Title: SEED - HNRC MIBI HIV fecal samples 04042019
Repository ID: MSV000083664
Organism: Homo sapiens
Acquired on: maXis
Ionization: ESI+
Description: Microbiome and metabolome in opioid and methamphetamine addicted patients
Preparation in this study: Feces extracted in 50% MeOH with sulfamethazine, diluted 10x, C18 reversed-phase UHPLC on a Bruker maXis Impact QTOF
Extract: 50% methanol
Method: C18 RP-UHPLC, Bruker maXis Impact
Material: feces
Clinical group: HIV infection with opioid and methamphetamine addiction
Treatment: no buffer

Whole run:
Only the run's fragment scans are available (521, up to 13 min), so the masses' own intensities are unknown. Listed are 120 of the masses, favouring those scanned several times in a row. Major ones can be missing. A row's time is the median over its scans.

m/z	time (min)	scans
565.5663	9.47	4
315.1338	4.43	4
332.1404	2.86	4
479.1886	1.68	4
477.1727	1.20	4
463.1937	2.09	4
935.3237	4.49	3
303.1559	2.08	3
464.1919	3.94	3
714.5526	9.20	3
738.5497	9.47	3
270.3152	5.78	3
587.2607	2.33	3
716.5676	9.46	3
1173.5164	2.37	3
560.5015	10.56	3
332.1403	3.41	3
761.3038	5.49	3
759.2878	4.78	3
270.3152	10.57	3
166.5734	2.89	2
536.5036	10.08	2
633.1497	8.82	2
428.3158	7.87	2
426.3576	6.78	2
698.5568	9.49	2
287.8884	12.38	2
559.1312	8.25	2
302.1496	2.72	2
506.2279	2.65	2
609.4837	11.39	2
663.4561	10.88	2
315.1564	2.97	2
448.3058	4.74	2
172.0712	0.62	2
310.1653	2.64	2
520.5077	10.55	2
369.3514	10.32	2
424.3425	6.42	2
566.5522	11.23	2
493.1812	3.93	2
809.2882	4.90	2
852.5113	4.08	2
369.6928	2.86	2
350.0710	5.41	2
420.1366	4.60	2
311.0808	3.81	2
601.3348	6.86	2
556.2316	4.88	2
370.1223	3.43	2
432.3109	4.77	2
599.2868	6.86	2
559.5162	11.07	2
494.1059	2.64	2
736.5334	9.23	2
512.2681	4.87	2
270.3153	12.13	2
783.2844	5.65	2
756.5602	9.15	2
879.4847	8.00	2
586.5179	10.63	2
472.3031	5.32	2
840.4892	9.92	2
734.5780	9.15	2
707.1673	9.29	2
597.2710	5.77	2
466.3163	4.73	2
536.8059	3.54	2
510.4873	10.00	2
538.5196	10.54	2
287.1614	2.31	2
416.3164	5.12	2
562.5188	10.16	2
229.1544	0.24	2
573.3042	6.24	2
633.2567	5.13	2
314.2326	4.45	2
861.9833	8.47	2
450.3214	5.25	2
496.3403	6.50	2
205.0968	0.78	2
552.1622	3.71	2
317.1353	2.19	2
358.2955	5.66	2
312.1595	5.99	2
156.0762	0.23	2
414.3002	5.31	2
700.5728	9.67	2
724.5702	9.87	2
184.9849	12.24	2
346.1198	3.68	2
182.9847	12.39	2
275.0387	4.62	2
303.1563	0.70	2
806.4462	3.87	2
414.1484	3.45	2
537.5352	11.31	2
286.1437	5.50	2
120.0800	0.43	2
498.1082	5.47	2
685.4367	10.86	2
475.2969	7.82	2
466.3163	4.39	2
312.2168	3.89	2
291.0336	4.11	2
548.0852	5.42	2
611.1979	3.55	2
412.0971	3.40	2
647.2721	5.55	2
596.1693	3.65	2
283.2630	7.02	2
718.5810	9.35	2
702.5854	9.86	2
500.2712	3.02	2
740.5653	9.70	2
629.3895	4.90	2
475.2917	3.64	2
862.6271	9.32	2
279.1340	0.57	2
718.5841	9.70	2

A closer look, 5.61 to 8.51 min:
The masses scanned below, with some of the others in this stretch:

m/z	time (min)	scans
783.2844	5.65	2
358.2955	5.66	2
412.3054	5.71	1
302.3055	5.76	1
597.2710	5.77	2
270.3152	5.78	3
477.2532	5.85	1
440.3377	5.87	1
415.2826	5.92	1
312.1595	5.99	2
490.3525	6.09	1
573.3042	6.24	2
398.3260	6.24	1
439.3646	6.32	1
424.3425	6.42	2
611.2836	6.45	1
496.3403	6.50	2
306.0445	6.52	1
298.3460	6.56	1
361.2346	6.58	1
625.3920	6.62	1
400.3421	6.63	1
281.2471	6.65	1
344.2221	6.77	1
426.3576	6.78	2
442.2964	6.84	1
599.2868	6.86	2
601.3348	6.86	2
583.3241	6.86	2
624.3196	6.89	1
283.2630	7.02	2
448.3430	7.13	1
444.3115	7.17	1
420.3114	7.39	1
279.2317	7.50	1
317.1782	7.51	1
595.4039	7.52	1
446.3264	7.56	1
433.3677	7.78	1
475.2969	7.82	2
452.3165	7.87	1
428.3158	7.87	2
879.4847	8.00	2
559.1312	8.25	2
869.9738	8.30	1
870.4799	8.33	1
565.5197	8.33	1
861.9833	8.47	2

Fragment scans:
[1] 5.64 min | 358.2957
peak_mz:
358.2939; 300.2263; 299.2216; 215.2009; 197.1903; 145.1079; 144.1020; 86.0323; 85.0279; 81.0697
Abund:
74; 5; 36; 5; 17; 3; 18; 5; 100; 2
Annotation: Level 3: CAR 13:0 | C20H39NO4 | [M+H]+. Branching and the place of the chain on the backbone are not determined.
Peak formulas, by exact mass: m/z 85.0279 C4H5O2+; m/z 144.1020 C7H14NO2+; m/z 299.2216 C17H31O4+; m/z 358.2939 C20H40NO4+ (precursor)

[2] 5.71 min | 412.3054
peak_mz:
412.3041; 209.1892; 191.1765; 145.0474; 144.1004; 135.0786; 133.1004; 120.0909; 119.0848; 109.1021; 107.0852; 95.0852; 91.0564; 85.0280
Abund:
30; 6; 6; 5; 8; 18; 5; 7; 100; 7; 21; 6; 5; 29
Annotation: Tentative composition C23H42NO5+. This scan alone may not settle the call. (p = 0.88).
Peak formulas, by exact mass: m/z 85.0280 C4H5O2+; m/z 95.0852 C7H11+; m/z 107.0852 C8H11+; m/z 119.0848 C9H11+; m/z 133.1004 C10H13+; m/z 144.1004 C7H14NO2+; m/z 209.1892 C14H25O+; m/z 412.3041 C23H42NO5+ (precursor)

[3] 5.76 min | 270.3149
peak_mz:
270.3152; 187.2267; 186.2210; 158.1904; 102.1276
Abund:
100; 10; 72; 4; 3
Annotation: Ion formula C18H40N+; adduct and structure open. (p = 1.00). Likely class: Organonitrogen compounds.
Peak formulas, by exact mass: m/z 158.1904 C10H24N+; m/z 186.2210 C12H28N+; m/z 270.3152 C18H40N+ (precursor)

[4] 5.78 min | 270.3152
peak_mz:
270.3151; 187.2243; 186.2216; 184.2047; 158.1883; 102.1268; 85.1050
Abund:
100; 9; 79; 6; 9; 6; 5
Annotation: Ion formula C18H40N+; adduct and structure open. (p = 1.00). Likely class: Organonitrogen compounds.
Peak formulas, by exact mass: m/z 102.1268 C6H16N+; m/z 184.2047 C12H26N+; m/z 186.2216 C12H28N+; m/z 270.3151 C18H40N+ (precursor)

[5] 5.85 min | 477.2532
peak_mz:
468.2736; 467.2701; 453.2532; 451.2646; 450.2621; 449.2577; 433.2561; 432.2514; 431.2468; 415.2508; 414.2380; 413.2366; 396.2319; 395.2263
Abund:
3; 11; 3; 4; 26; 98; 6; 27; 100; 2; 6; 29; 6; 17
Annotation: Neutral losses: CO to 449.2577, CH2O2 to 431.2468, CH2O2 + H2O to 413.2366. Candidate ion formulas, none certain: C23H43O6P2+ 0.34. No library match.

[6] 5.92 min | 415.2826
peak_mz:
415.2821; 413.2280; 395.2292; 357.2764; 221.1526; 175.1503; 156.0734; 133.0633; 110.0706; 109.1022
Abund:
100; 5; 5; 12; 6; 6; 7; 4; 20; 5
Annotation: [M+Na]+ of C24H40O4; probably ChenoDeoxyCholic acid, CC(CCC(=O)O)C1CCC2C3C(O)CC4CC(O)CCC4(C)C3CCC12C or a near isomer. (p = 0.86). Likely class: Steroids and steroid derivatives. This scan alone may not settle the call.
Peak formulas, by exact mass: m/z 133.0633 C9H9O+; m/z 221.1526 C14H21O2+; m/z 415.2821 C24H40NaO4+ (precursor)

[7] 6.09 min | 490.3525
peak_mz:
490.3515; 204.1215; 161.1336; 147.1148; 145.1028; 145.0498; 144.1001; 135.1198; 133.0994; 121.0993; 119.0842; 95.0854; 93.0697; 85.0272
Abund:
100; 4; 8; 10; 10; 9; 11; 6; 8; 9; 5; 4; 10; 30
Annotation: Tentative composition C29H48NO5+. This spectrum alone may not be enough to confirm it. (p = 0.60).
Peak formulas, by exact mass: m/z 85.0272 C4H5O2+; m/z 93.0697 C7H9+; m/z 95.0854 C7H11+; m/z 119.0842 C9H11+; m/z 145.0498 C6H9O4+; m/z 204.1215 C9H18NO4+; m/z 490.3515 C29H48NO5+ (precursor)

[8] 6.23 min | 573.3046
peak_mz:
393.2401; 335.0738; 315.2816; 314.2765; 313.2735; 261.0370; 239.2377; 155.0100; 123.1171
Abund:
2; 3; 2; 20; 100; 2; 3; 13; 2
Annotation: Likely the lipid LPI 16:0 (C25H49O12P, [M+H]+). (p = 0.90).
Peak formulas, by exact mass: m/z 155.0100 C3H8O5P+; m/z 313.2735 C19H37O3+

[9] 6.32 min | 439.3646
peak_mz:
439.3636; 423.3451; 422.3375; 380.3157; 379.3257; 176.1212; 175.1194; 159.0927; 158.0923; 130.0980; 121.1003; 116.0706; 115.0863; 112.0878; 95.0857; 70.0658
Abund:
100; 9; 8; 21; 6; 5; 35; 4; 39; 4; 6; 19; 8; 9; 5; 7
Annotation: A weak lead: FA 18:1 amide of arginine, C24H46N4O3, [M+H]+. (p = 0.51).
Peak formulas, by exact mass: m/z 70.0658 C4H8N+; m/z 95.0857 C7H11+; m/z 115.0863 C5H11N2O+; m/z 116.0706 C5H10NO2+; m/z 121.1003 C9H13+; m/z 158.0923 C6H12N3O2+; m/z 380.3157 C23H42NO3+; m/z 422.3375 C24H44N3O3+; m/z 423.3451 C24H45N3O3+•; m/z 439.3636 C24H47N4O3+ (precursor)

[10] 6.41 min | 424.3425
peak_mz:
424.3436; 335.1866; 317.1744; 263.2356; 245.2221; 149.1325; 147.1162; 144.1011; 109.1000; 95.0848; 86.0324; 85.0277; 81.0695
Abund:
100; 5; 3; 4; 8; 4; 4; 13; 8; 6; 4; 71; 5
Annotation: Level 3: C25H45NO4 | [M+H]+ | CAR 18:2 or isomer. The chain is known only by its carbons and double bonds. Class: acylcarnitine.
Peak formulas, by exact mass: m/z 81.0695 C6H9+; m/z 85.0277 C4H5O2+; m/z 95.0848 C7H11+; m/z 109.1000 C8H13+; m/z 144.1011 C7H14NO2+; m/z 147.1162 C11H15+; m/z 149.1325 C11H17+; m/z 263.2356 C18H31O+; m/z 424.3436 C25H46NO4+ (precursor)

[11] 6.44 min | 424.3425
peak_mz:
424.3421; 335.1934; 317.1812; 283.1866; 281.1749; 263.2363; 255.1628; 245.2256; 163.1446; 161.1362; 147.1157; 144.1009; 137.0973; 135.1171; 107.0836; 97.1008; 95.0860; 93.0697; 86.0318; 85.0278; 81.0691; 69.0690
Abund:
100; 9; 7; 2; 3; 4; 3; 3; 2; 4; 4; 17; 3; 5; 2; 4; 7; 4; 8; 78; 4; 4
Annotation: Ion formula C25H46NO4+; adduct and structure open. (p = 1.00). Likely class: Fatty Acyls.
Peak formulas, by exact mass: m/z 69.0690 C5H9+; m/z 81.0691 C6H9+; m/z 85.0278 C4H5O2+; m/z 93.0697 C7H9+; m/z 95.0860 C7H11+; m/z 97.1008 C7H13+; m/z 135.1171 C10H15+; m/z 144.1009 C7H14NO2+; m/z 147.1157 C11H15+; m/z 245.2256 C18H29+; m/z 263.2363 C18H31O+; m/z 424.3421 C25H46NO4+ (precursor)

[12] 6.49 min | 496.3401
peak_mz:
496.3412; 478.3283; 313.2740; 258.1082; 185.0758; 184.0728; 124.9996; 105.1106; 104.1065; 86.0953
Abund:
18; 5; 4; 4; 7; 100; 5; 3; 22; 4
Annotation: LPC 16:0, C24H50NO7P, [M+H]+; lysophosphatidylcholine by its class-specific fragments.
Peak formulas, by exact mass: m/z 86.0953 C5H12N+; m/z 104.1065 C5H14NO+; m/z 124.9996 C2H6O4P+; m/z 184.0728 C5H15NO4P+; m/z 313.2740 C19H37O3+; m/z 478.3283 C24H49NO6P+; m/z 496.3412 C24H51NO7P+ (precursor)

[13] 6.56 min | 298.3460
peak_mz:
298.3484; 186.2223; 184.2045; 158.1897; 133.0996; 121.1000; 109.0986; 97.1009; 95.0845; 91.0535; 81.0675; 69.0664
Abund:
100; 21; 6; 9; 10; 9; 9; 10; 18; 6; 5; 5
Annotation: Low-mass fragments fit 158.1897 C10H24N+, 97.1009 C7H13+, 95.0845 C7H11+, 91.0535 C7H7+. Possible markers: 91.0535 (benzyl or tropylium). No formula scored well. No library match.

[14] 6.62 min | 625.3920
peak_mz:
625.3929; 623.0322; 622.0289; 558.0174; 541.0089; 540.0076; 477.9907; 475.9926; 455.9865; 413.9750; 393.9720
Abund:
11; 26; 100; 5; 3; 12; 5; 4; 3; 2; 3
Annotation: Ion formula C32H58NaO10+; adduct and structure open. This ion alone may not settle the call. Some main peaks are unassigned, so the spectrum may be mixed.

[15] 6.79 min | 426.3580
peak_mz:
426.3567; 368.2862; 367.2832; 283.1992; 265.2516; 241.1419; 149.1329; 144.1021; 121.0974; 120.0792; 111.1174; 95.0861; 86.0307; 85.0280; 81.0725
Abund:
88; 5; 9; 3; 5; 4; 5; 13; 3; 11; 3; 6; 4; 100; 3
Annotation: Fragments are those of a acylcarnitine. Mass fits CAR 18:1, C25H47NO4, as [M+H]+.
Peak formulas, by exact mass: m/z 85.0280 C4H5O2+; m/z 95.0861 C7H11+; m/z 144.1021 C7H14NO2+; m/z 241.1419 C13H21O4+; m/z 265.2516 C18H33O+; m/z 367.2832 C22H39O4+; m/z 426.3567 C25H48NO4+ (precursor)

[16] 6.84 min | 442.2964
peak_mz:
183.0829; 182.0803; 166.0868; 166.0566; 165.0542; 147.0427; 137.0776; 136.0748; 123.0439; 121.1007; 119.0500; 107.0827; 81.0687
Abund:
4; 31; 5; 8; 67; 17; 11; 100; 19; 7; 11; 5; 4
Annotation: A weak lead: FA 18:3 amide of tyrosine, C27H39NO4, [M+H]+. (p = 0.69).
Peak formulas, by exact mass: m/z 121.1007 C9H13+; m/z 123.0439 C7H7O2+; m/z 136.0748 C8H10NO+; m/z 147.0427 C9H7O2+; m/z 165.0542 C9H9O3+; m/z 182.0803 C9H12NO3+

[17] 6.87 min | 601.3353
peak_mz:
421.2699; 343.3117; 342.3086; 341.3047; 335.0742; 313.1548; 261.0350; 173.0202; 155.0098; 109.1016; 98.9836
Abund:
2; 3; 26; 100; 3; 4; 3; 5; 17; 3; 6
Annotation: Likely the lipid LPI 18:0 (C27H53O12P, [M+H]+). (p = 0.78).
Peak formulas, by exact mass: m/z 98.9836 H4O4P+; m/z 155.0098 C3H8O5P+; m/z 173.0202 C3H10O6P+; m/z 313.1548 C16H26O4P+; m/z 341.3047 C21H41O3+

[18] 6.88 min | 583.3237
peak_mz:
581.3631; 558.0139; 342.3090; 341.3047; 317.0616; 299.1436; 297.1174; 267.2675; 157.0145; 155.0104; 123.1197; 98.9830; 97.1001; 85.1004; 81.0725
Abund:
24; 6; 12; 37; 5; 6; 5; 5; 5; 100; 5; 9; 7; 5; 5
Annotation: Likely the lipid LPI 18:0 (C27H53O12P, [M+H-H2O]+). (p = 0.76).
Peak formulas, by exact mass: m/z 85.1004 C6H13+; m/z 97.1001 C7H13+; m/z 98.9830 H4O4P+; m/z 155.0104 C3H8O5P+; m/z 267.2675 C18H35O+; m/z 317.0616 C9H18O10P+; m/z 341.3047 C21H41O3+

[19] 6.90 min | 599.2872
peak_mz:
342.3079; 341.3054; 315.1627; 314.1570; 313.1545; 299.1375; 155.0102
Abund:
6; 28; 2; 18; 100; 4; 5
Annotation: [M+H]+ of C34H38N4O6; a weak lead is C=CC1=C(C)C(=Cc2[nH]c(Cc3[nH]c(C=C4NC(=O)C(C)=C4C=C)c(C)c3CCC(=O)O)c(CCC(=O)OC)c2C)NC1=O or something close to it. (p = 0.51). Likely class: Tetrapyrroles and derivatives.
Peak formulas, by exact mass: m/z 299.1375 C17H19N2O3+; m/z 313.1545 C18H21N2O3+
Chance of each structure for C34H38N4O6 [M+H]+: C=CC1=C(C)C(=Cc2[nH]c(Cc3[nH]c(C=C4NC(=O)C(C)=C4C=C)c(C)c3CCC(=O)O)c(CCC(=O)OC)c2C)NC1=O 0.18; C=CC1=C(C)C(=O)NC1=Cc1[nH]c(C(C)c2[nH]c(C=C3NC(=O)C(C)=C3C=C)c(C)c2CCC(=O)O)c(CCC(=O)O)c1C 0.10; C=CC1=C(C)C(=Cc2[nH]c(Cc3[nH]c(C=C4NC(=O)C(C)=C4C=C)c(C)c3CCC(=O)OC)c(CCC(=O)O)c2C)NC1=O 0.08; C=CC1=C(C)C(=O)NC1=Cc1[nH]c(Cc2[nH]c(C=C3NC(=O)C(C)=C3C=C)c(C)c2CCC(=O)OC)c(CCC(=O)O)c1C 0.05; none of these 0.59

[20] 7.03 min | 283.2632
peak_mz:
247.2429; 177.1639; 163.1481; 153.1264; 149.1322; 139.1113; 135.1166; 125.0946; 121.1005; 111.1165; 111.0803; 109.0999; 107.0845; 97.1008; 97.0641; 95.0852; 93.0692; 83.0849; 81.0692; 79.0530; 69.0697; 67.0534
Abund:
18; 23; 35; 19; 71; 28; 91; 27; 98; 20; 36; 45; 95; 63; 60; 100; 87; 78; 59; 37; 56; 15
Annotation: Ion formula C18H35O2+; adduct and structure open. (p = 1.00). Likely class: Fatty Acyls.
Peak formulas, by exact mass: m/z 67.0534 C5H7+; m/z 69.0697 C5H9+; m/z 79.0530 C6H7+; m/z 81.0692 C6H9+; m/z 83.0849 C6H11+; m/z 93.0692 C7H9+; m/z 95.0852 C7H11+; m/z 97.0641 C6H9O+; m/z 97.1008 C7H13+; m/z 107.0845 C8H11+; m/z 109.0999 C8H13+; m/z 111.0803 C7H11O+; m/z 111.1165 C8H15+; m/z 121.1005 C9H13+; m/z 135.1166 C10H15+; m/z 139.1113 C9H15O+; m/z 149.1322 C11H17+; m/z 153.1264 C10H17O+

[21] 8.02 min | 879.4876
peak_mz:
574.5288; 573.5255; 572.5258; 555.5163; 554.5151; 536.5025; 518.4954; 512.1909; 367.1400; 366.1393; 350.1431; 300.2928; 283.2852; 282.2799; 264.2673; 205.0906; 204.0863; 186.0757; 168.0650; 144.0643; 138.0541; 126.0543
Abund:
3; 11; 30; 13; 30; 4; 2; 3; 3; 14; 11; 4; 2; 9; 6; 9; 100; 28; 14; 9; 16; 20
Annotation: Low-mass fragments fit 168.0650 C8H10NO3+, 144.0643 C6H10NO3+. No formula scored well. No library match.

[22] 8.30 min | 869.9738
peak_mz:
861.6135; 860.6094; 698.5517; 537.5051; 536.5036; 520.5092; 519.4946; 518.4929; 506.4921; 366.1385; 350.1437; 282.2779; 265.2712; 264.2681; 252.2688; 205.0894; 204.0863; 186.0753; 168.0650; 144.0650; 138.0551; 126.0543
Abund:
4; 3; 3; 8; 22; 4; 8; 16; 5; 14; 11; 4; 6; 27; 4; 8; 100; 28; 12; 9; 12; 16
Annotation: Low-mass fragments fit 168.0650 C8H10NO3+, 144.0650 C6H10NO3+, 138.0551 C7H8NO2+. No formula scored well. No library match.

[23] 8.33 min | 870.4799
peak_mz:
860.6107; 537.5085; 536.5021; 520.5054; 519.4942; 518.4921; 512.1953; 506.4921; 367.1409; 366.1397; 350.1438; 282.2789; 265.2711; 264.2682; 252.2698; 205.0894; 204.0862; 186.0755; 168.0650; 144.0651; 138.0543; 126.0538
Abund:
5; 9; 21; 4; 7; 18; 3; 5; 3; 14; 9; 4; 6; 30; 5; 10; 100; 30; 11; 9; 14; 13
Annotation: Low-mass fragments fit 168.0650 C8H10NO3+, 144.0651 C6H10NO3+, 138.0543 C7H8NO2+. No formula scored well. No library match.

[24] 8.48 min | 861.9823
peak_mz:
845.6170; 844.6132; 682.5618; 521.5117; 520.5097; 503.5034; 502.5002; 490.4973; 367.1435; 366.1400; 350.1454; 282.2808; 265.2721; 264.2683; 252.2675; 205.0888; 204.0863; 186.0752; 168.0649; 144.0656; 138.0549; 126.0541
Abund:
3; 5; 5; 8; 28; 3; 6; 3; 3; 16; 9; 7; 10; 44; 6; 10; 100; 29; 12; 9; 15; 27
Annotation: Low-mass fragments fit 168.0649 C8H10NO3+, 144.0656 C6H10NO3+, 138.0549 C7H8NO2+. No formula scored well. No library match.

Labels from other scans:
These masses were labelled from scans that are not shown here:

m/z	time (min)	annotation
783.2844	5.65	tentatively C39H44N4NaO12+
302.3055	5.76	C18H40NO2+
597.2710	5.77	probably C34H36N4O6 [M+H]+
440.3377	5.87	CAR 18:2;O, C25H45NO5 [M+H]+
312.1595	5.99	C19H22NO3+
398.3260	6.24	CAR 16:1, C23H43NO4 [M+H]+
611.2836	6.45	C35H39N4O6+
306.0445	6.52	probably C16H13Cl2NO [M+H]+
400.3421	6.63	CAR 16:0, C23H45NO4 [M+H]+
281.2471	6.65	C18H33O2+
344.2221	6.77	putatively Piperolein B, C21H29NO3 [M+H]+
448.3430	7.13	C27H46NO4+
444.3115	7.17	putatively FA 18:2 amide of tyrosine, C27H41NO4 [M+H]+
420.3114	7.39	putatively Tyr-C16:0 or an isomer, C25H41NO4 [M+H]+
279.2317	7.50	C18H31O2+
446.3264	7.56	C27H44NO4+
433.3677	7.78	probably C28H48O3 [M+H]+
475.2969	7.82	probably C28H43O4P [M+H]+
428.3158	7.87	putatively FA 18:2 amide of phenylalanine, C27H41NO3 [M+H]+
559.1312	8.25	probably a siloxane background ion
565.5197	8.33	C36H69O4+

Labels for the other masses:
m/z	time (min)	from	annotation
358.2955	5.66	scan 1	CAR 13:0, C20H39NO4 [M+H]+
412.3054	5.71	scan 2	tentatively C23H42NO5+
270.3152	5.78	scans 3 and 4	C18H40N+
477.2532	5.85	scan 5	unassigned
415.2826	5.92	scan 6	likely ChenoDeoxyCholic acid or an isomer, C24H40O4 [M+Na]+
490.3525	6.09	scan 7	tentatively C29H48NO5+
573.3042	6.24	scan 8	likely LPI 16:0, C25H49O12P [M+H]+
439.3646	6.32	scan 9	tentatively FA 18:1 amide of arginine, C24H46N4O3 [M+H]+
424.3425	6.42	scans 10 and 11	tentatively CAR 18:2 or an isomer, C25H45NO4 [M+H]+
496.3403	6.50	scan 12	LPC 16:0, C24H50NO7P [M+H]+
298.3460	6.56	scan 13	unassigned
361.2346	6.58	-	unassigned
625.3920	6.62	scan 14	probably C32H58NaO10+ (the spectrum may be mixed)
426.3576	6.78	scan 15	CAR 18:1, C25H47NO4 [M+H]+
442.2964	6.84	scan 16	tentatively FA 18:3 amide of tyrosine, C27H39NO4 [M+H]+
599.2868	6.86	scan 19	tentatively C=CC1=C(C)C(=Cc2[nH]c(Cc3[nH]c(C=C4NC(=O)C(C)=C4C=C)c(C)c3CCC(=O)O)c(CCC(=O)OC)c2C)NC1=O or an isomer, C34H38N4O6 [M+H]+
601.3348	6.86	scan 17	likely LPI 18:0, C27H53O12P [M+H]+
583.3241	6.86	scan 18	likely LPI 18:0, C27H53O12P [M+H-H2O]+
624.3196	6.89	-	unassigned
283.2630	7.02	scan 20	C18H35O2+
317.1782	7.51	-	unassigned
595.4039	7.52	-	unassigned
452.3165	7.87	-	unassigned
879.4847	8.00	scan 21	unassigned
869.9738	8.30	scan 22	unassigned
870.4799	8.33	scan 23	unassigned
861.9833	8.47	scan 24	unassigned